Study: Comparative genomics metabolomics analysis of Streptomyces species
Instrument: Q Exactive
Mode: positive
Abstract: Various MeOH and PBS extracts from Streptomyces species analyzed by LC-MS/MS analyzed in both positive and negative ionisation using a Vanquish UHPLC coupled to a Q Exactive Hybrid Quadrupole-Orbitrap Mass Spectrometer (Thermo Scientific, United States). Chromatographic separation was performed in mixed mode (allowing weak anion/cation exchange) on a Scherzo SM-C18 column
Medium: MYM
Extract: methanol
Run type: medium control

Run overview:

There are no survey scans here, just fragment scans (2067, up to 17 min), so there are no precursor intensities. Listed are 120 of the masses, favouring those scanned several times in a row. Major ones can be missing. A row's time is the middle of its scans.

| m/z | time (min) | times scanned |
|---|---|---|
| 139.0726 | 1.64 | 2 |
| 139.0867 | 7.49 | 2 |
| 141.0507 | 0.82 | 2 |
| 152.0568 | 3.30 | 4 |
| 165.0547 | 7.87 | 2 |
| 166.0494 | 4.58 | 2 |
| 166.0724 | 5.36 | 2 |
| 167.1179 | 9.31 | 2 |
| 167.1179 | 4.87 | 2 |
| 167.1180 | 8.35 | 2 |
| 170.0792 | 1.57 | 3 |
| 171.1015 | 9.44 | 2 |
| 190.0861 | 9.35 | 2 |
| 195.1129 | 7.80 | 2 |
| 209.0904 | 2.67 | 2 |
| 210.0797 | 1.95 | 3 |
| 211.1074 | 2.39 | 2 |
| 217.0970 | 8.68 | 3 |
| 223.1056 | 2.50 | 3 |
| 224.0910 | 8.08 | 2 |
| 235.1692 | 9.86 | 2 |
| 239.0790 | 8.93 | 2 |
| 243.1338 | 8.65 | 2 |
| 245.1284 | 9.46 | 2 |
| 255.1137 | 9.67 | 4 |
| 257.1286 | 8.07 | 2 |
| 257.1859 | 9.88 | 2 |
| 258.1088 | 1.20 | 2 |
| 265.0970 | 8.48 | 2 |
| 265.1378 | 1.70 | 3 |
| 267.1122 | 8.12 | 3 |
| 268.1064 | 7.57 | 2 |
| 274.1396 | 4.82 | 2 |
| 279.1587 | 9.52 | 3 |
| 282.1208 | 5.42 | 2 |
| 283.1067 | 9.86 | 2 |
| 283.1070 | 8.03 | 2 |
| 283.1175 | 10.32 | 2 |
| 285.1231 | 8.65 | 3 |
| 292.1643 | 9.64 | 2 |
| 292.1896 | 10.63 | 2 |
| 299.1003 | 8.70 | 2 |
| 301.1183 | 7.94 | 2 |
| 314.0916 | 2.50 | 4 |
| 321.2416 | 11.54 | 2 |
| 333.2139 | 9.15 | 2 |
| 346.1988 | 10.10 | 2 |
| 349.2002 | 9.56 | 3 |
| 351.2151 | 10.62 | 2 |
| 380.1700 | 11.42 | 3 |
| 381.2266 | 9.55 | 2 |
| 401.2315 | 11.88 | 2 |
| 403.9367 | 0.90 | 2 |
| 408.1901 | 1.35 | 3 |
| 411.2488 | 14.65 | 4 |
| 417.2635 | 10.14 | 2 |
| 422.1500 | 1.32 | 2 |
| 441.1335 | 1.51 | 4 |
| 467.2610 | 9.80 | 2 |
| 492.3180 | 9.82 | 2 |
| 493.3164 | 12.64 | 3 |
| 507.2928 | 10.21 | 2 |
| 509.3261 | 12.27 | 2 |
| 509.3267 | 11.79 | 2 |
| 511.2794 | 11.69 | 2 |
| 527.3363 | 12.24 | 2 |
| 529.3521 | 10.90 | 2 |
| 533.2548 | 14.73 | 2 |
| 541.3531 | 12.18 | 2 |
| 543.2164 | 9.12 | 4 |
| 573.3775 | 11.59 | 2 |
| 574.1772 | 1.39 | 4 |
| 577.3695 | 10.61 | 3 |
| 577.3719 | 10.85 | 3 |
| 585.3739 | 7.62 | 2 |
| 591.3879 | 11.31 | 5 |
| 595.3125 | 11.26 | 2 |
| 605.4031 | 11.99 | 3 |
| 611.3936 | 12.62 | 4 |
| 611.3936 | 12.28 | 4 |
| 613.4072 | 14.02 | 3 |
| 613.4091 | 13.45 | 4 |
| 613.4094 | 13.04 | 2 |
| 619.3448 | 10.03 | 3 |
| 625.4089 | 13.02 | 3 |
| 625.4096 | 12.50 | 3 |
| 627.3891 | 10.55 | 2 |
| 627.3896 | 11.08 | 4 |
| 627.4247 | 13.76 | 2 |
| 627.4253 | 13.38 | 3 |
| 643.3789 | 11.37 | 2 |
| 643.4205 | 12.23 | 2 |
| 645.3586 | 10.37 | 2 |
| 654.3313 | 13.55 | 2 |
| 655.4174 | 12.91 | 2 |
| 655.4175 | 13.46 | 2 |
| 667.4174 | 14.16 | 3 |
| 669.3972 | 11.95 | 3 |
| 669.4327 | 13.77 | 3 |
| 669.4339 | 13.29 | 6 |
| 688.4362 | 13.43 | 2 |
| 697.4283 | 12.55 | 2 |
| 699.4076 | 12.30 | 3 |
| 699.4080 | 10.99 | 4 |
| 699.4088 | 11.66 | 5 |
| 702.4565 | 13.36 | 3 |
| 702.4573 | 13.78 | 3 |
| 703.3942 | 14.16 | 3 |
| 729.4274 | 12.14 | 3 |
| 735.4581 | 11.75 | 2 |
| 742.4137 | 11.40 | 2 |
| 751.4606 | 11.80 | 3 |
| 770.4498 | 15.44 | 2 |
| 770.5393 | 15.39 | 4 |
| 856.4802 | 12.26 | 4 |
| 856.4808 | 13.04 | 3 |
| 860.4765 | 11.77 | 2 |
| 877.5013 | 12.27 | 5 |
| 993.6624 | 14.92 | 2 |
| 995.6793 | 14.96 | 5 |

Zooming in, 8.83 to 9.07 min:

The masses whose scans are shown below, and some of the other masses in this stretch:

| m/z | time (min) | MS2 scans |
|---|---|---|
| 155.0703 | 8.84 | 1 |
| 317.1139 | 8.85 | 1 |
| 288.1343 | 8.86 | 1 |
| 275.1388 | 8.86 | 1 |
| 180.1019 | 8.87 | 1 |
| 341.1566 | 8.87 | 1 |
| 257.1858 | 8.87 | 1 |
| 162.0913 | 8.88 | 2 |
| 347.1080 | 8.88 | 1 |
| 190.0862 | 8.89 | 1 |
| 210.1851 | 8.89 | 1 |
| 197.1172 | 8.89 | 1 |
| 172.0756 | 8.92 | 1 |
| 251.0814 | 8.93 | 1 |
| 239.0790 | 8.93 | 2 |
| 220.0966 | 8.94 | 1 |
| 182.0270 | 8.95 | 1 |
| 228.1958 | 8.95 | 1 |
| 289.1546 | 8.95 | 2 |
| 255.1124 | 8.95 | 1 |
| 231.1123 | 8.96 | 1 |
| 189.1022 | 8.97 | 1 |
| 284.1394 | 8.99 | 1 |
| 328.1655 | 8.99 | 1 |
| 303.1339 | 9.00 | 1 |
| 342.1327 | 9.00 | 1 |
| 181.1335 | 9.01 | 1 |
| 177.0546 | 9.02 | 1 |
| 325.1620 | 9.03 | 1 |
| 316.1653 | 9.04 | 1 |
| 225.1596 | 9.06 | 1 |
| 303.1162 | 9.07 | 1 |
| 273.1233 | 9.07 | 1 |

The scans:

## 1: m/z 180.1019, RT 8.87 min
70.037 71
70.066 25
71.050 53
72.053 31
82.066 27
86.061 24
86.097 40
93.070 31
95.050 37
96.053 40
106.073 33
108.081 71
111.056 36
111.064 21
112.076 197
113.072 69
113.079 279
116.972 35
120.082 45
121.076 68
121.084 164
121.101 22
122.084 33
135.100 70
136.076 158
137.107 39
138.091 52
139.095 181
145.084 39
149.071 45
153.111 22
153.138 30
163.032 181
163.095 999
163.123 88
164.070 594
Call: Ion formula probably C10H14NO2+. This scan alone may not settle the call. Much of the strong signal is not assigned to this ion.

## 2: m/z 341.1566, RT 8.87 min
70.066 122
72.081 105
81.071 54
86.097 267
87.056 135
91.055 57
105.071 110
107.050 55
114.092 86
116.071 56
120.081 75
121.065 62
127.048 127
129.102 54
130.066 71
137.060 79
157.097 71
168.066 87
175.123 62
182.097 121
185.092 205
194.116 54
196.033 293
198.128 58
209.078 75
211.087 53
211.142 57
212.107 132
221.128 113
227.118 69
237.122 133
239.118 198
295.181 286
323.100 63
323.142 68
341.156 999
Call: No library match. Formula: undetermined. By mass alone: 168.066 C8H10NO3+, 157.097 C7H13N2O2+, 137.060 C8H9O2+, 130.066 C9H8N+, 129.102 C6H13N2O+, 121.065 C8H9O+, 120.081 C8H10N+, 116.071 C5H10NO2+, 114.092 C6H12NO+, 107.050 C7H7O+, 91.055 C7H7+, 87.056 C3H7N2O+, 86.097 C5H12N+, 81.071 C6H9+.

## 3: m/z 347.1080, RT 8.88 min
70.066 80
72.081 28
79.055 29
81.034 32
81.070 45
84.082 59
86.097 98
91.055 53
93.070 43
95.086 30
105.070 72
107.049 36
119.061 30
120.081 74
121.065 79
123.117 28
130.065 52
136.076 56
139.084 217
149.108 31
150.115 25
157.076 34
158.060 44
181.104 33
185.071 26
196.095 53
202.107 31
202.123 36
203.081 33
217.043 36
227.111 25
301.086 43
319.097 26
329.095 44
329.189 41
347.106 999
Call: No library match. Formula: undetermined. By mass alone: 149.108 C9H13N2+, 136.076 C8H10NO+, 130.065 C9H8N+, 123.117 C9H15+, 121.065 C8H9O+, 120.081 C8H10N+, 119.061 C7H7N2+, 107.049 C7H7O+, 105.070 C8H9+, 95.086 C7H11+, 93.070 C7H9+, 91.055 C7H7+, 86.097 C5H12N+, 81.070 C6H9+, 81.034 C5H5O+, 79.055 C6H7+, 72.081 C4H10N+.

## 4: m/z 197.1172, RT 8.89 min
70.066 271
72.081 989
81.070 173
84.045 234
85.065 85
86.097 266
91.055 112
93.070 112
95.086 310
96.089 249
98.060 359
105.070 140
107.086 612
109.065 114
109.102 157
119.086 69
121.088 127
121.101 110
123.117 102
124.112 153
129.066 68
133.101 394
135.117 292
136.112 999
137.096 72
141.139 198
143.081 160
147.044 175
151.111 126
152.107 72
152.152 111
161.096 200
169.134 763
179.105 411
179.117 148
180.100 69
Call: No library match. Formula: undetermined. Neutral losses: 2 H2O to 161.096, CH2O2 + H2O to 133.101, C2H2O3 to 123.117. By mass alone: 152.107 C9H14NO+, 143.081 C6H11N2O2+, 137.096 C9H13O+, 136.112 C9H14N+, 135.117 C10H15+, 133.101 C10H13+, 129.066 C5H9N2O2+, 124.112 C8H14N+, 123.117 C9H15+, 121.101 C9H13+, 119.086 C9H11+, 109.102 C8H13+, 109.065 C7H9O+, 107.086 C8H11+, 105.070 C8H9+, 95.086 C7H11+, 93.070 C7H9+, 91.055 C7H7+, 86.097 C5H12N+, 85.065 C5H9O+, 81.070 C6H9+, 72.081 C4H10N+.

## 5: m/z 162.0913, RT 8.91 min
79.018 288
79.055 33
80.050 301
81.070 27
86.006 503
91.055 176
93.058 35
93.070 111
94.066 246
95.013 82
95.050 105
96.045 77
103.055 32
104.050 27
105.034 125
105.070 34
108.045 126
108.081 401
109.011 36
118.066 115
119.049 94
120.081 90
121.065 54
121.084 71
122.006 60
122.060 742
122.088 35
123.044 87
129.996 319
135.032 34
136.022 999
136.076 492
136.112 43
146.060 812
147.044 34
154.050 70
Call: The ion is C10H12NO+.
Peak formulas, by exact mass:
79.018 C5H3O+ (C5H9N lost)
80.050 C5H6N+ (C5H6O lost)
91.055 C7H7+ (C3H5NO lost)
93.070 C7H9+ (C3H3NO lost)
94.066 C6H8N+ (C4H4O lost)
95.050 C6H7O+ (C4H5N lost)
96.045 C5H6NO+ (C5H6 lost)
105.034 C7H5O+ (C3H7N lost)
108.045 C6H6NO+ (C4H6 lost)
108.081 C7H10N+ (C3H2O lost)
118.066 C8H8N+ (C2H4O lost)
119.049 C8H7O+ (C2H5N lost)
120.081 C8H10N+ (C2H2O lost)
121.065 C8H9O+ (C2H3N lost)
122.060 C7H8NO+ (C3H4 lost)
136.076 C8H10NO+ (C2H2 lost)
146.060 C9H8NO+ (CH4 lost)

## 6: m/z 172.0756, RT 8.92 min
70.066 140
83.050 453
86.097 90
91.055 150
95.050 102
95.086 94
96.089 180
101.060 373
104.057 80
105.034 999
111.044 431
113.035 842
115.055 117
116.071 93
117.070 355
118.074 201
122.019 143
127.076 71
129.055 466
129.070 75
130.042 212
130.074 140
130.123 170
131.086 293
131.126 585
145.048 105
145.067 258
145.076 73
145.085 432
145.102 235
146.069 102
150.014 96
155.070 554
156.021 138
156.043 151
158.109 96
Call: Ion formula probably C11H10NO+. This ion alone may not settle the call. Much of the strong signal is not assigned to this ion.

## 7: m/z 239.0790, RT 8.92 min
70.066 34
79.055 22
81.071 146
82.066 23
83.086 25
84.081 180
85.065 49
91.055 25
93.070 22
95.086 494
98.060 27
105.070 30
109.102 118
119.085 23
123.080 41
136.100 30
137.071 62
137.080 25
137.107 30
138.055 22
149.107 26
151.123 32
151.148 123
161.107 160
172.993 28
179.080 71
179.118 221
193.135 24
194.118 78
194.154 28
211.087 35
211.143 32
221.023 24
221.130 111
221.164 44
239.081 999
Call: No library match. Formula: undetermined. By mass alone: 123.080 C8H11O+, 105.070 C8H9+, 98.060 C5H8NO+, 85.065 C5H9O+, 84.081 C5H10N+, 83.086 C6H11+, 81.071 C6H9+, 70.066 C4H8N+.

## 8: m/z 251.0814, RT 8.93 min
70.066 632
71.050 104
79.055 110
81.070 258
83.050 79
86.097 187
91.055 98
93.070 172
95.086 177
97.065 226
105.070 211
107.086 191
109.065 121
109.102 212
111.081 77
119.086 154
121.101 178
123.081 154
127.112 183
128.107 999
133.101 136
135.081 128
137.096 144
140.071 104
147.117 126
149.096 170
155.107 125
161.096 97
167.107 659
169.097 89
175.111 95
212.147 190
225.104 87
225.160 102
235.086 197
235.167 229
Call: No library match. Formula: undetermined. By mass alone: 149.096 C10H13O+, 147.117 C11H15+, 137.096 C9H13O+, 135.081 C9H11O+, 133.101 C10H13+, 128.107 C7H14NO+, 123.081 C8H11O+, 121.101 C9H13+, 111.081 C7H11O+, 109.065 C7H9O+, 105.070 C8H9+, 97.065 C6H9O+, 95.086 C7H11+, 93.070 C7H9+, 91.055 C7H7+, 86.097 C5H12N+, 83.050 C5H7O+, 81.070 C6H9+, 79.055 C6H7+, 71.050 C4H7O+.

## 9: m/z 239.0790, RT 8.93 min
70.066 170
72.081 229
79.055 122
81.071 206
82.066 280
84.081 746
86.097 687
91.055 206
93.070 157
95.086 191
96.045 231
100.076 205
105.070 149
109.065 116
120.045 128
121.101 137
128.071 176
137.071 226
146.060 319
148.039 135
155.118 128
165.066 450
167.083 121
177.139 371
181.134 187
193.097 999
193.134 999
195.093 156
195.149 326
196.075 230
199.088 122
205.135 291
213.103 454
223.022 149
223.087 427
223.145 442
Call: The ion is C12H12N2NaO2+. This ion alone may not settle the call.

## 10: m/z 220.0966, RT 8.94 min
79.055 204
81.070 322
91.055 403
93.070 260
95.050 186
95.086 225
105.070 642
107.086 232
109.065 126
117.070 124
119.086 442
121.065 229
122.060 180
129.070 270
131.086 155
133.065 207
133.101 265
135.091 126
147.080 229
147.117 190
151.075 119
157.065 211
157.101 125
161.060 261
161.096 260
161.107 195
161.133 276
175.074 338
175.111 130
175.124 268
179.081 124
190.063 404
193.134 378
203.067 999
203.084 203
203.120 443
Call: Ion formula probably C12H14NO3+.
Peak formulas, by exact mass:
79.055 C6H7+
81.070 C6H9+
91.055 C7H7+
93.070 C7H9+
95.050 C6H7O+
95.086 C7H11+
105.070 C8H9+
107.086 C8H11+
109.065 C7H9O+
117.070 C9H9+
119.086 C9H11+
121.065 C8H9O+ (C4H5NO2 lost)
122.060 C7H8NO+ (C5H6O2 lost)
129.070 C10H9+ (C2H5NO3 lost)
131.086 C10H11+ (C2H3NO3 lost)
133.065 C9H9O+ (C3H5NO2 lost)
133.101 C10H13+ (C2HNO3 lost)
147.080 C10H11O+ (C2H3NO2 lost)
151.075 C9H11O2+ (C3H3NO lost)
157.065 C11H9O+ (CH5NO2 lost)
161.060 C10H9O2+ (C2H5NO lost)
161.096 C11H13O+ (CHNO2 lost)
190.063 C11H10O3+•

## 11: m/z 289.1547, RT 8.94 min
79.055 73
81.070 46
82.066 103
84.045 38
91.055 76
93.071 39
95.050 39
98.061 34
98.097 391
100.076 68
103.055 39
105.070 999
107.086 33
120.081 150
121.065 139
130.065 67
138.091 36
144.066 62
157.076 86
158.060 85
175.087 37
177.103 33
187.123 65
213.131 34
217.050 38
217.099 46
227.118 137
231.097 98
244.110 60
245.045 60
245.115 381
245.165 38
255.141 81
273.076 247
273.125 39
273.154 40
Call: Ion formula probably C16H21N2O3+.
Peak formulas, by exact mass:
79.055 C6H7+
81.070 C6H9+
82.066 C5H8N+
91.055 C7H7+
98.097 C6H12N+
100.076 C5H10NO+
105.070 C8H9+
120.081 C8H10N+
121.065 C8H9O+
130.065 C9H8N+
144.066 C6H10NO3+
157.076 C10H9N2+
158.060 C10H8NO+
187.123 C12H15N2+
227.118 C14H15N2O+ (C2H6O2 lost)

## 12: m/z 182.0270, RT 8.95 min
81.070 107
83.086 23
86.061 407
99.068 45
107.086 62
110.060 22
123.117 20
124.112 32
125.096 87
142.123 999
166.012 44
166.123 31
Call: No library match. Formula: undetermined.

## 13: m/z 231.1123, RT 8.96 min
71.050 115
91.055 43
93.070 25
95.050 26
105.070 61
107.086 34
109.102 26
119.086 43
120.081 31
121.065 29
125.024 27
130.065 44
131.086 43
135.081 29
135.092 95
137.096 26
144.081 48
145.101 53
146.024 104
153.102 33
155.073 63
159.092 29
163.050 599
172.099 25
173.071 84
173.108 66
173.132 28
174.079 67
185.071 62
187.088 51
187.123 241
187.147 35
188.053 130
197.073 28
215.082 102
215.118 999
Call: Ion formula probably C13H15N2O2+. This scan alone may not settle the call.
Peak formulas, by exact mass:
71.050 C4H7O+
91.055 C7H7+
105.070 C8H9+
119.086 C9H11+
130.065 C9H8N+
131.086 C10H11+
135.092 C8H11N2+ (C5H4O2 lost)
144.081 C10H10N+ (C3H5NO2 lost)
145.101 C11H13+ (C2H2N2O2 lost)
163.050 C8H7N2O2+ (C5H8 lost)
173.071 C10H9N2O+ (C3H6O lost)
173.108 C11H13N2+ (C2H2O2 lost)
185.071 C11H9N2O+ (C2H6O lost)
187.123 C12H15N2+ (CO2 lost)
215.082 C12H11N2O2+ (CH4 lost)

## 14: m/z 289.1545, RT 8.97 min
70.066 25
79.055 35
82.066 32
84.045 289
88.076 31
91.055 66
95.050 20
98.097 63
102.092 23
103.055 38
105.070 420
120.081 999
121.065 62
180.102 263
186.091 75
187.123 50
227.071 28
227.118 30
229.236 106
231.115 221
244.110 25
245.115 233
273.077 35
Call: Ion formula probably C16H21N2O3+.
Peak formulas, by exact mass:
84.045 C4H6NO+
91.055 C7H7+
98.097 C6H12N+
105.070 C8H9+
120.081 C8H10N+
121.065 C8H9O+
180.102 C10H14NO2+
186.091 C12H12NO+
187.123 C12H15N2+

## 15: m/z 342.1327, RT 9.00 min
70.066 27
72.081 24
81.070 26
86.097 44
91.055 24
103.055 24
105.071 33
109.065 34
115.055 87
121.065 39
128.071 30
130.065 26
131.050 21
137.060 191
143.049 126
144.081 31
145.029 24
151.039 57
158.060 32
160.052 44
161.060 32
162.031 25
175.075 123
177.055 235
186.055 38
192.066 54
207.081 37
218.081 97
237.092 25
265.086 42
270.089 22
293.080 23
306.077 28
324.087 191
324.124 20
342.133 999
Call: Likely calcium adduct ion: CaC13H24N3O5+.

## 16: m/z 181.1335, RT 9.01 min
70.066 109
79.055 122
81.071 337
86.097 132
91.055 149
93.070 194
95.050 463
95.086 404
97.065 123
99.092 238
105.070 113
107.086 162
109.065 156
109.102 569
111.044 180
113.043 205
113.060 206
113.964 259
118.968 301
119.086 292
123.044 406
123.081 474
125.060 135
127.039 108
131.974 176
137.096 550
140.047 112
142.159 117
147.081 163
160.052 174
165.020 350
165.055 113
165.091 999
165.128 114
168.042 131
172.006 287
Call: C10H17N2O+; most likely C10H16N2O as [M+H]+. No structure assigned. This scan alone may not settle the call.
Structure candidates for C10H16N2O [M+H]+, most likely first:
Rilmenidine, C1COC(NC(C2CC2)C2CC2)=N1: 18%
something else: 82%
Peak formulas, by exact mass:
70.066 C4H8N+
79.055 C6H7+
81.071 C6H9+
86.097 C5H12N+ (C5H5NO lost)
91.055 C7H7+ (C3H10N2O lost)
93.070 C7H9+ (C3H8N2O lost)
95.050 C6H7O+ (C4H10N2 lost)
95.086 C7H11+ (C3H6N2O lost)
97.065 C6H9O+ (C4H8N2 lost)
99.092 C5H11N2+ (C5H6O lost)
105.070 C8H9+ (C2H8N2O lost)
107.086 C8H11+ (C2H6N2O lost)
109.065 C7H9O+ (C3H8N2 lost)
109.102 C8H13+ (C2H4N2O lost)
119.086 C9H11+ (CH6N2O lost)
123.081 C8H11O+ (C2H6N2 lost)
137.096 C9H13O+ (CH4N2 lost)

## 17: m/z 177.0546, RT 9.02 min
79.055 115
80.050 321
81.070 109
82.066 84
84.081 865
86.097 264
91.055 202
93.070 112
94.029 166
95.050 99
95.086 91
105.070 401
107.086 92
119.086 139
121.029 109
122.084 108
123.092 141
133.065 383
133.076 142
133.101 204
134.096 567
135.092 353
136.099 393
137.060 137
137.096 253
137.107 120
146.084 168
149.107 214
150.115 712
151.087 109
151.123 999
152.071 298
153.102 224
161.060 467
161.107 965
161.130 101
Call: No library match. Formula: undetermined. Neutral losses: CO2 to 133.065, C3H2O3 to 91.055. By mass alone: 105.070 C8H9+, 95.050 C6H7O+, 93.070 C7H9+, 91.055 C7H7+, 81.070 C6H9+, 79.055 C6H7+.

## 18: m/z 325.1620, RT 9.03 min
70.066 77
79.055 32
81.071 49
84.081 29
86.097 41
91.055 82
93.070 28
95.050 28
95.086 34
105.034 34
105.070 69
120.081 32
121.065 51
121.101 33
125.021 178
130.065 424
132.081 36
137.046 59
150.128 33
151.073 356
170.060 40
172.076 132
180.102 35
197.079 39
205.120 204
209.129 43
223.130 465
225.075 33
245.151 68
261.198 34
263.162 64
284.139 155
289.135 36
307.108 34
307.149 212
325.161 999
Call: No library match. Ranked ion formulas (unconfirmed): C13H21N6O4+ 0.81. The first would be C13H20N6O4 as [M+H]+. If C13H21N6O4+: assigned ions: 263.162 C12H19N6O+, 245.151 C12H17N6+, 223.130 C9H15N6O+, 209.129 C11H17N2O2+, 205.120 C9H13N6+, 197.079 C6H9N6O2+, 180.102 C10H14NO2+, 150.128 C10H16N+, 137.046 C5H5N4O+, 132.081 C9H10N+, 130.065 C9H8N+, 121.101 C9H13+, 121.065 C8H9O+, 120.081 C8H10N+, 105.070 C8H9+, 105.034 C7H5O+, 95.086 C7H11+, 95.050 C6H7O+, 93.070 C7H9+, 91.055 C7H7+, 86.097 C5H12N+, 84.081 C5H10N+, 81.071 C6H9+, 79.055 C6H7+, 70.066 C4H8N+.

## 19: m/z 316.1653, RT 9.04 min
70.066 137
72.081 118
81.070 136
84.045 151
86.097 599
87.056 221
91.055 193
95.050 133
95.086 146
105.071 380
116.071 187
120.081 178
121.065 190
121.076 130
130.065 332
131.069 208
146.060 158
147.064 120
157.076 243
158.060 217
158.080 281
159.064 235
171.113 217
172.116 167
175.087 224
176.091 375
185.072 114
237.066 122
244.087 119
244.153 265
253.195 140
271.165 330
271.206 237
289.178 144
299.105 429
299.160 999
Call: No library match. Formula: undetermined. By mass alone: 157.076 C10H9N2+, 130.065 C9H8N+, 121.076 C7H9N2+, 121.065 C8H9O+, 120.081 C8H10N+, 116.071 C5H10NO2+, 105.071 C8H9+, 95.086 C7H11+, 95.050 C6H7O+, 91.055 C7H7+, 87.056 C3H7N2O+, 86.097 C5H12N+, 84.045 C4H6NO+, 81.070 C6H9+, 72.081 C4H10N+.

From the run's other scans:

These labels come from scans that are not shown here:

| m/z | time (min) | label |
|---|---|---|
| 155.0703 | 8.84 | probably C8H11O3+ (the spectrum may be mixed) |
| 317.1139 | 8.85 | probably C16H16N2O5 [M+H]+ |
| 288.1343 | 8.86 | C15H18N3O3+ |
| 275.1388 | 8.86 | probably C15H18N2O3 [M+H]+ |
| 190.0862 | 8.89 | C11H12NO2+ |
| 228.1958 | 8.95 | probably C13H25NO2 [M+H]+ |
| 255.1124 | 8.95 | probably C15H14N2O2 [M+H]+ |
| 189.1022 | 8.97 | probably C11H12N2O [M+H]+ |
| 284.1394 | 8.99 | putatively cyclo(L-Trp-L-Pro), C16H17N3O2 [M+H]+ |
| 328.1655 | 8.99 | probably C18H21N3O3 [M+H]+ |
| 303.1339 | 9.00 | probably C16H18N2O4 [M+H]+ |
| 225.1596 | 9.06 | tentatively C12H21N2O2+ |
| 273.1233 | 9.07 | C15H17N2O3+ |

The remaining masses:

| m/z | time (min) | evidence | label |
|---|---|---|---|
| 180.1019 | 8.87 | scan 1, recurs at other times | tentatively C10H14NO2+ (the spectrum may be mixed) (perhaps background, or a peak's tail) |
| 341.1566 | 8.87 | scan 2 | unknown |
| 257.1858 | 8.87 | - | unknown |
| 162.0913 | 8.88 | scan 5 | C10H12NO+ |
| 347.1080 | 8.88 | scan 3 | unknown |
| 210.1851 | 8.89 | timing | probably [M+H-H2O]+ of the molecule that gives 228.1958 (C13H25NO2) |
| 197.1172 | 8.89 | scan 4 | unknown |
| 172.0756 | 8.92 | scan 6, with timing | probably [M+H-NH3]+ of the molecule that gives 189.1022 (C11H12N2O) |
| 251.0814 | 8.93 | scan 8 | unknown |
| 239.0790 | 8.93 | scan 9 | probably C12H12N2NaO2+ |
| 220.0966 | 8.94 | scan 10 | tentatively C12H14NO3+ |
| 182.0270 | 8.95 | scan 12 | unknown |
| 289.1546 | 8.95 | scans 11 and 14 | tentatively C16H21N2O3+ |
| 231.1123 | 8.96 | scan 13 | tentatively C13H15N2O2+ |
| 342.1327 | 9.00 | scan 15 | probably a calcium adduct ion |
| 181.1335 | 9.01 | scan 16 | probably C10H16N2O [M+H]+ |
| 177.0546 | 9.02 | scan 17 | unknown |
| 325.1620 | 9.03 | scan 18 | unknown |
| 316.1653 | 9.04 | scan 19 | unknown |
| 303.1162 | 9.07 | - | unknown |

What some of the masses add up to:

- At 8.95 min, 2 masses probably come from one molecule, C13H25NO2: 228.1958 [M+H]+ and 210.1851 [M+H-H2O]+.
- At 8.97 min, 2 masses probably come from one molecule, C11H12N2O: 189.1022 [M+H]+ and 172.0756 [M+H-NH3]+.